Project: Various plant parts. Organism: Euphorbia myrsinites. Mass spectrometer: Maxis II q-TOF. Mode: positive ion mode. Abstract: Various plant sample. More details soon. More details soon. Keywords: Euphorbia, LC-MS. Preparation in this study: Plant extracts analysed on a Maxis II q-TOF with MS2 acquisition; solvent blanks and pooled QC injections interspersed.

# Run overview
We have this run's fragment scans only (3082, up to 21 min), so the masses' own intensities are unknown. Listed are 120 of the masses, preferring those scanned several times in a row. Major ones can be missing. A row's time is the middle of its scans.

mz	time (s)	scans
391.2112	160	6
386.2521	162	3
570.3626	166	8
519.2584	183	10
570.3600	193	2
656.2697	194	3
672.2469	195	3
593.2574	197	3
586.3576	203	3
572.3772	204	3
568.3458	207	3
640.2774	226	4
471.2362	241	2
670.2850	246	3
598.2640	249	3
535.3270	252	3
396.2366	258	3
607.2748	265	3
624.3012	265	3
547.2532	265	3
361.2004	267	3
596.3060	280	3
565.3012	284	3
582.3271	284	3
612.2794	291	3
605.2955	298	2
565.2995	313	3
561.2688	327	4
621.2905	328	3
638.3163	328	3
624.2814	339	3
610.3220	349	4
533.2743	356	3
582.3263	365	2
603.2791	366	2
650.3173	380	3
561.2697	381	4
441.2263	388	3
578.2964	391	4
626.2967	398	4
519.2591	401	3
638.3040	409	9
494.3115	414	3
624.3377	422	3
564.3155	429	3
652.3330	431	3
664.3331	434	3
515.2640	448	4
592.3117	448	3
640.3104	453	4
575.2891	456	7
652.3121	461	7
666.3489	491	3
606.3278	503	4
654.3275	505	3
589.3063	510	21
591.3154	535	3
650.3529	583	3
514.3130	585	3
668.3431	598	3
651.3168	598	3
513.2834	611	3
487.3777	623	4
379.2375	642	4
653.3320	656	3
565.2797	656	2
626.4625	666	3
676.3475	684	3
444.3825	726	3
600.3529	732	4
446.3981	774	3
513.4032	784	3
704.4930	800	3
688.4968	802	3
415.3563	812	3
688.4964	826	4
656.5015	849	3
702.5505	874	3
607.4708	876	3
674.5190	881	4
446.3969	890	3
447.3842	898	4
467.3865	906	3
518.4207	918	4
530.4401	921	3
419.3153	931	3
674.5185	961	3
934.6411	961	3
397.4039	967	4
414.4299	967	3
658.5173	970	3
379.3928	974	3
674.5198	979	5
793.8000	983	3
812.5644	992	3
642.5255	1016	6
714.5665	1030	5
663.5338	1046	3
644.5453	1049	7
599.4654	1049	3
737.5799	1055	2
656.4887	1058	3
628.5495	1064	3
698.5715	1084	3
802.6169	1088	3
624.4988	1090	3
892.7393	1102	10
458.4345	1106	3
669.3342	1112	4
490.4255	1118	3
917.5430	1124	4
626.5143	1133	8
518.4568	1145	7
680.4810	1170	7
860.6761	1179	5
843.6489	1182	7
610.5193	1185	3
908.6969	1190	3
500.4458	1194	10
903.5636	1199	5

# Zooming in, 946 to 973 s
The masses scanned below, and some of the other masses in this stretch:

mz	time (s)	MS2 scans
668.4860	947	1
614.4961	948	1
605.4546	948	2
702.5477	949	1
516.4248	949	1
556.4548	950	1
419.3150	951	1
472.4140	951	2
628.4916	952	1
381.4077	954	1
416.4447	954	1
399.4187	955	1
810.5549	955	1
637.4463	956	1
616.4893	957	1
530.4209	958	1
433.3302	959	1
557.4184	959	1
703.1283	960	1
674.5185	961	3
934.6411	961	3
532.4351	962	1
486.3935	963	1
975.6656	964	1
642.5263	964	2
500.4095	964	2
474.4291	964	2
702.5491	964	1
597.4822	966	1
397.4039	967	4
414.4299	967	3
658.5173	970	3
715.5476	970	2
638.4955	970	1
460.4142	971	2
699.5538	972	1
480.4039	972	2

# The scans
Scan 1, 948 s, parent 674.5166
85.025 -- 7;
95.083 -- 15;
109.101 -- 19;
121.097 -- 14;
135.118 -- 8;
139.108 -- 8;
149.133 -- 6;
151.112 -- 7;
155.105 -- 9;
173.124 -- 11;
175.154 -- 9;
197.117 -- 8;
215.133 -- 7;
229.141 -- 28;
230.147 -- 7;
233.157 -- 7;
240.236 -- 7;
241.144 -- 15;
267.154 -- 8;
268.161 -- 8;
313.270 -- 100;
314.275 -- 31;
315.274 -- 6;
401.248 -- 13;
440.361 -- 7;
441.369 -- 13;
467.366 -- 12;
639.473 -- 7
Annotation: Small ions: 151.112 C10H15O+, 109.101 C8H13+.

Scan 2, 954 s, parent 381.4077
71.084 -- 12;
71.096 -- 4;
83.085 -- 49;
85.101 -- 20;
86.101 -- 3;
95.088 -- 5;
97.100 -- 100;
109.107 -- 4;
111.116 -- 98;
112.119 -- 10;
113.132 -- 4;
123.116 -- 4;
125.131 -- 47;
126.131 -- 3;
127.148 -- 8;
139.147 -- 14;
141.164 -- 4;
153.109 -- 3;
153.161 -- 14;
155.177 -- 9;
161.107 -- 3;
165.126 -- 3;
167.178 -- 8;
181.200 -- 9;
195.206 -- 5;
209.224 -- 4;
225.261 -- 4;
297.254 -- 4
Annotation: Tentative composition C26H53O+. This ion alone may not settle the call.

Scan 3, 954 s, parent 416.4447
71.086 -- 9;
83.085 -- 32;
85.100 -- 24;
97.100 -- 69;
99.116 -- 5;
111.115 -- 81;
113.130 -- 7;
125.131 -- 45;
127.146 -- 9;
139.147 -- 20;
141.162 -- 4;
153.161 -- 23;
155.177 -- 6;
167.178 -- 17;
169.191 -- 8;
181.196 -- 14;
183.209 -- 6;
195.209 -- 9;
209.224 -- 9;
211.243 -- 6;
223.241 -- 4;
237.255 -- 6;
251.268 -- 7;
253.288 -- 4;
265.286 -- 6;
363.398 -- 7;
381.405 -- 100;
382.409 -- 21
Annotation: Assigned ions: 381.405 C26H53O+, 111.115 C8H15+. Likely formula C26H54O2 ([M+NH4]+, ion C26H58NO2+). Likely class: Fatty Acyls.

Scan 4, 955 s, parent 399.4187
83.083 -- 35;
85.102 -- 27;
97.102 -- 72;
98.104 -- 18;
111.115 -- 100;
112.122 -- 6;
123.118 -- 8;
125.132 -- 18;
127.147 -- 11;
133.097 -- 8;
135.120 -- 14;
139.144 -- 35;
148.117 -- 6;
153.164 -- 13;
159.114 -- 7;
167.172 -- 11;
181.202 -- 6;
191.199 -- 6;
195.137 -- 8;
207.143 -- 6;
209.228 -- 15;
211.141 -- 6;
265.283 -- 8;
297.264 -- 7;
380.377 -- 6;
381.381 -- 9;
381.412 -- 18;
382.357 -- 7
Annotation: Elutes with scan 3, and together they fit one molecule, C26H54O2, as [M+NH4]+ there and [M+H]+ here. So this ion is probably C26H55O2+.

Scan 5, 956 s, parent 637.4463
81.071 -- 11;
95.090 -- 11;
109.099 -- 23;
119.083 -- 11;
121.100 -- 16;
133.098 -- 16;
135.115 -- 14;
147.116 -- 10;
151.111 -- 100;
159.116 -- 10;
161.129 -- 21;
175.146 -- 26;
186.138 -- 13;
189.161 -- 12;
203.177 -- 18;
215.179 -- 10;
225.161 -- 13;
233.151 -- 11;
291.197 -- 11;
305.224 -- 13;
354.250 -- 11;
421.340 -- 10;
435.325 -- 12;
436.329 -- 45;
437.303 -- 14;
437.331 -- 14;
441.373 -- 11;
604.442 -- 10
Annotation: Fragments: 437.303 C29H41O3+, 203.177 C15H23+, 175.146 C13H19+, 151.111 C10H15O+. Tentative composition C40H61O6+.

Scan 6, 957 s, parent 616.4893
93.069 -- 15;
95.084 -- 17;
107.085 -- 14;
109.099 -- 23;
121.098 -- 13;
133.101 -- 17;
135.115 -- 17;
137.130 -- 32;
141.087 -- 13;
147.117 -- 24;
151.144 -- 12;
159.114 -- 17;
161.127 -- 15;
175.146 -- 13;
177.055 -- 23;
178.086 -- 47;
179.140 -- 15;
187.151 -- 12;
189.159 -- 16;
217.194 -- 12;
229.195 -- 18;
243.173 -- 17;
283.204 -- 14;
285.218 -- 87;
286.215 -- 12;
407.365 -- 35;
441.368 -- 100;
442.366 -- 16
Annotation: Tentative composition C38H66NO5+. This scan alone may not settle the call.

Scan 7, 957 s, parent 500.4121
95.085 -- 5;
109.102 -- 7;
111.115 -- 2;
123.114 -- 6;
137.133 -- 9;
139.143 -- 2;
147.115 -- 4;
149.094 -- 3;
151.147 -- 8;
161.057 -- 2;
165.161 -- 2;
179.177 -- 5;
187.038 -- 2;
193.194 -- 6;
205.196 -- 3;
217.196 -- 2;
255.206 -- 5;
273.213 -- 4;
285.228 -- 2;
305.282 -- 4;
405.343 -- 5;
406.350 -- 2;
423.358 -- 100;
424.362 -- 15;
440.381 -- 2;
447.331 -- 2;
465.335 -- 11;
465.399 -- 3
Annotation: Tentative composition C32H54NO3+. This scan alone may not settle the call.

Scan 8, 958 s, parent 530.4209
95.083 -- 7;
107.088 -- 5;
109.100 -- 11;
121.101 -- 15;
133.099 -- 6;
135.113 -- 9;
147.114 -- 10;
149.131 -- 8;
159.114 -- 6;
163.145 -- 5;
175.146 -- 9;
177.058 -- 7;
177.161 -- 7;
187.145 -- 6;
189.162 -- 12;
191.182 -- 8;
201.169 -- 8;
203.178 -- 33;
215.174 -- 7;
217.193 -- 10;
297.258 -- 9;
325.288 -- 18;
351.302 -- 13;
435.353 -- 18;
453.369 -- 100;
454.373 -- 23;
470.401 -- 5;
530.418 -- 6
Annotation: Likely formula C33H52O4 ([M+NH4]+, ion C33H56NO4+).

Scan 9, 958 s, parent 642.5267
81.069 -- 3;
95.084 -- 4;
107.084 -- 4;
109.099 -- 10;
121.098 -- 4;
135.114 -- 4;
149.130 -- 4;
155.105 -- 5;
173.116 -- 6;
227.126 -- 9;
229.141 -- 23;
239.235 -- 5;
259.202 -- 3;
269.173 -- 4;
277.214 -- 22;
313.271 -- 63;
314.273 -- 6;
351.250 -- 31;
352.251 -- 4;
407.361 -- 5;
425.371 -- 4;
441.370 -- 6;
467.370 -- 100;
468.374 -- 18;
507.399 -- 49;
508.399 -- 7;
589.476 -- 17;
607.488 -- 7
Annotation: Peaks explained: 589.476 C37H65O5+, 467.370 C28H51O5+, 351.250 C21H35O4+, 313.271 C19H37O3+, 277.214 C18H29O2+, 227.126 C12H19O4+. Tentative composition C37H72NO7+.

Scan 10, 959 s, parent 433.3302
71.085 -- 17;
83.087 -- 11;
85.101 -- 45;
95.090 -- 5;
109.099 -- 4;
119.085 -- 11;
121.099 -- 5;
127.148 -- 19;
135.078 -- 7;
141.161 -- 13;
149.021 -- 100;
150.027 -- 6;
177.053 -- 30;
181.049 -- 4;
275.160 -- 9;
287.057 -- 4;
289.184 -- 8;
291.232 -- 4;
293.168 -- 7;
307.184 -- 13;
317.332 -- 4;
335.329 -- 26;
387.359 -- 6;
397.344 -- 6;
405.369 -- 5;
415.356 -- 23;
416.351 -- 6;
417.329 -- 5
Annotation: Fragments: 335.329 C23H43O+, 127.148 C9H19+, 85.101 C6H13+. Likely formula C27H44O4 ([M+H]+, ion C27H45O4+). Some main peaks are unassigned, so the spectrum may be mixed.

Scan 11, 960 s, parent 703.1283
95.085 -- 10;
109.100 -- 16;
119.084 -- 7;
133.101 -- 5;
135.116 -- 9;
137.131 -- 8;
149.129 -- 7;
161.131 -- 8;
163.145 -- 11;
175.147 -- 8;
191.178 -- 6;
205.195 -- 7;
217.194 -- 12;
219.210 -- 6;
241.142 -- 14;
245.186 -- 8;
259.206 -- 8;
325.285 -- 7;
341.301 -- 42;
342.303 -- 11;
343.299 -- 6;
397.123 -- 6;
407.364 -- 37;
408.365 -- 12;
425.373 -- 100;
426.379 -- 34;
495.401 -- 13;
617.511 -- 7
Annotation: Small ions: 137.131 C10H17+, 135.116 C10H15+, 119.084 C9H11+, 109.100 C8H13+, 95.085 C7H11+.

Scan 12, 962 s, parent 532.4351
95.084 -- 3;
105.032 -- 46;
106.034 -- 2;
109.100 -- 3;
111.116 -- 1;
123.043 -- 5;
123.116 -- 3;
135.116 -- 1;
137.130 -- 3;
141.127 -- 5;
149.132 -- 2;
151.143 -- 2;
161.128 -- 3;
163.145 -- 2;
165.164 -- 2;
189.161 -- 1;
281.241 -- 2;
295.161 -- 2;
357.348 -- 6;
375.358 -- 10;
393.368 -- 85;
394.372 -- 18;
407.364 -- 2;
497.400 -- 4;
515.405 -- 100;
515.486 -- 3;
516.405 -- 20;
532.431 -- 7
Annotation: Tentative composition C33H58NO4+. This scan alone may not settle the call.

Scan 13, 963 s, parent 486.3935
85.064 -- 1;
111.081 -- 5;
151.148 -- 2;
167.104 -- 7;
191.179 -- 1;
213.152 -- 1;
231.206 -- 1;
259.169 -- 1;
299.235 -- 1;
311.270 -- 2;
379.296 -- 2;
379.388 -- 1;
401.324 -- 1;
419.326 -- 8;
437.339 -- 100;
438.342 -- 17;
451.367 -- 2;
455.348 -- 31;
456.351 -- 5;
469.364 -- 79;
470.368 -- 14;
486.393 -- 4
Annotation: Mass differences fit NH3 to 469.364. Tentative composition C31H52NO3+. This ion alone may not settle the call.

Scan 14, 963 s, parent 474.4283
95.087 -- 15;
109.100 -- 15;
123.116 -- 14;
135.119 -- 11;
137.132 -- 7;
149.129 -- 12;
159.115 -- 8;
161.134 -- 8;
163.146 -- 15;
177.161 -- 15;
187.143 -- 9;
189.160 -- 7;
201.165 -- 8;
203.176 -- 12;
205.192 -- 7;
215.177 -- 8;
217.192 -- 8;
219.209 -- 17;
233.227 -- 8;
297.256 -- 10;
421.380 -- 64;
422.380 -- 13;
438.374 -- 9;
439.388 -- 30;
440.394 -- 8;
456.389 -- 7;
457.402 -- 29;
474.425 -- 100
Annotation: Mass differences fit NH3 to 457.402. Small ions: 137.132 C10H17+, 123.116 C9H15+, 109.100 C8H13+.

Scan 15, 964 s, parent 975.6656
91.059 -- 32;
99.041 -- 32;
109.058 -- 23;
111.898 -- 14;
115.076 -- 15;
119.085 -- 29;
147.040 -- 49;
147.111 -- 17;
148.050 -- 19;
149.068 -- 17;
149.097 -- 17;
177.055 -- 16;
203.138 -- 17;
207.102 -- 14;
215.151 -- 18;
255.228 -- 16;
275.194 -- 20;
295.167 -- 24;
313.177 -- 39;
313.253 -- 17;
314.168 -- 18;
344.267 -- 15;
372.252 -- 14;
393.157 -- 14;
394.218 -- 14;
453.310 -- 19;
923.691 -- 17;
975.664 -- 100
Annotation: Small ions: 119.085 C9H11+.

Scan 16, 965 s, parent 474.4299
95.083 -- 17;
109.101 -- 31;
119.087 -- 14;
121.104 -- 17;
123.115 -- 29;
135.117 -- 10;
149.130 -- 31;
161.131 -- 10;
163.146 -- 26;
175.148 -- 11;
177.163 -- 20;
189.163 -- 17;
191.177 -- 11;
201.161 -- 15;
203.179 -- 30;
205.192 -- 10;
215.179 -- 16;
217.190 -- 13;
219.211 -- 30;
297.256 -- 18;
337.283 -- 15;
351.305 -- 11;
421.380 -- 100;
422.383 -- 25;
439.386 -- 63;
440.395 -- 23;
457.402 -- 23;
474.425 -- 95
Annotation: Mass differences fit NH3 to 457.402. Small ions: 163.146 C12H19+, 135.117 C10H15+, 109.101 C8H13+.

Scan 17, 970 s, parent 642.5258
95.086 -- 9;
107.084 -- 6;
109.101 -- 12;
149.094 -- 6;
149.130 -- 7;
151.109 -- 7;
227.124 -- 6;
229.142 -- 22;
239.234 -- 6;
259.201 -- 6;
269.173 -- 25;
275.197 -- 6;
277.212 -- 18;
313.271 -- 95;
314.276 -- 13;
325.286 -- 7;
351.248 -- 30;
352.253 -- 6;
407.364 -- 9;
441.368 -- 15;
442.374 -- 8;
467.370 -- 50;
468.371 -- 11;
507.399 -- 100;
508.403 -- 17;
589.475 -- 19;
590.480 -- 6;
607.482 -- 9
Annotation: Small ions: 109.101 C8H13+, 95.086 C7H11+.

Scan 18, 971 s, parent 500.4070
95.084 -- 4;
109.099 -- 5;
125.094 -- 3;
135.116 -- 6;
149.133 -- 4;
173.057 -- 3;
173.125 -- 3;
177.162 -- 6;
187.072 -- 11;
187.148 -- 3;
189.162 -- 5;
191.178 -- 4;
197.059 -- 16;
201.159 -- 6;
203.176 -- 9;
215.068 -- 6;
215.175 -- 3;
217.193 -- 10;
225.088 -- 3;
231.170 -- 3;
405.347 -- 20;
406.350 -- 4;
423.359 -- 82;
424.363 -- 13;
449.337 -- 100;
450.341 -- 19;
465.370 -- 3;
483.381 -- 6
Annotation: Fragments: 423.359 C30H47O+, 405.347 C30H45+, 197.059 C13H9O2+. Likely formula C32H50O3 ([M+NH4]+, ion C32H54NO3+). Some main peaks are unassigned, so the spectrum may be mixed.

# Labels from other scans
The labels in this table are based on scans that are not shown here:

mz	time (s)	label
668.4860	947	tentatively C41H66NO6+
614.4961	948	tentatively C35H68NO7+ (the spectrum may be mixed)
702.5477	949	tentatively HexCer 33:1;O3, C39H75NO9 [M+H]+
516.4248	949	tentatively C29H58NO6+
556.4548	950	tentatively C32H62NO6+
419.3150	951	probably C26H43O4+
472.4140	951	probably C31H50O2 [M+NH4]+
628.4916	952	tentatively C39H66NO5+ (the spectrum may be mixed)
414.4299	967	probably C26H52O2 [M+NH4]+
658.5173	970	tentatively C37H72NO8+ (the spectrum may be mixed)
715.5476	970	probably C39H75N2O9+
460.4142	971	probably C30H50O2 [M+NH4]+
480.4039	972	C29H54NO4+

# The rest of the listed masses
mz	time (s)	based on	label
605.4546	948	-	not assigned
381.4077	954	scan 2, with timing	probably [M+H-H2O]+ of the molecule that gives 416.4447 (C26H54O2)
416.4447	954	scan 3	probably C26H54O2 [M+NH4]+
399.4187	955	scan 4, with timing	probably [M+H]+ of the molecule that gives 416.4447 (C26H54O2)
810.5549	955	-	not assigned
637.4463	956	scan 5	tentatively C40H61O6+
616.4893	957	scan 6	tentatively C38H66NO5+
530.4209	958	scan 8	probably C33H52O4 [M+NH4]+
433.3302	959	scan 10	probably C27H44O4 [M+H]+ (the spectrum may be mixed)
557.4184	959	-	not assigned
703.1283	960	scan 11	not assigned
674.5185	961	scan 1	not assigned
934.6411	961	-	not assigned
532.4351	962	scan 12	tentatively C33H58NO4+
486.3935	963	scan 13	tentatively C31H52NO3+
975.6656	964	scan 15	not assigned
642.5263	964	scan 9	tentatively C37H72NO7+
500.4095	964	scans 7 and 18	probably C32H50O3 [M+NH4]+ (the spectrum may be mixed)
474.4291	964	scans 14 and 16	not assigned
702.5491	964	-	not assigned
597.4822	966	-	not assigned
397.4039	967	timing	probably [M+H]+ of the molecule that gives 414.4299 (C26H52O2)
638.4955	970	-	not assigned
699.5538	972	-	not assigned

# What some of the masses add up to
- At 954 s, 3 masses probably come from one molecule, C26H54O2: 416.4447 [M+NH4]+, 399.4187 [M+H]+ and 381.4077 [M+H-H2O]+.
- At 967 s, 2 masses probably come from one molecule, C26H52O2: 414.4299 [M+NH4]+ and 397.4039 [M+H]+.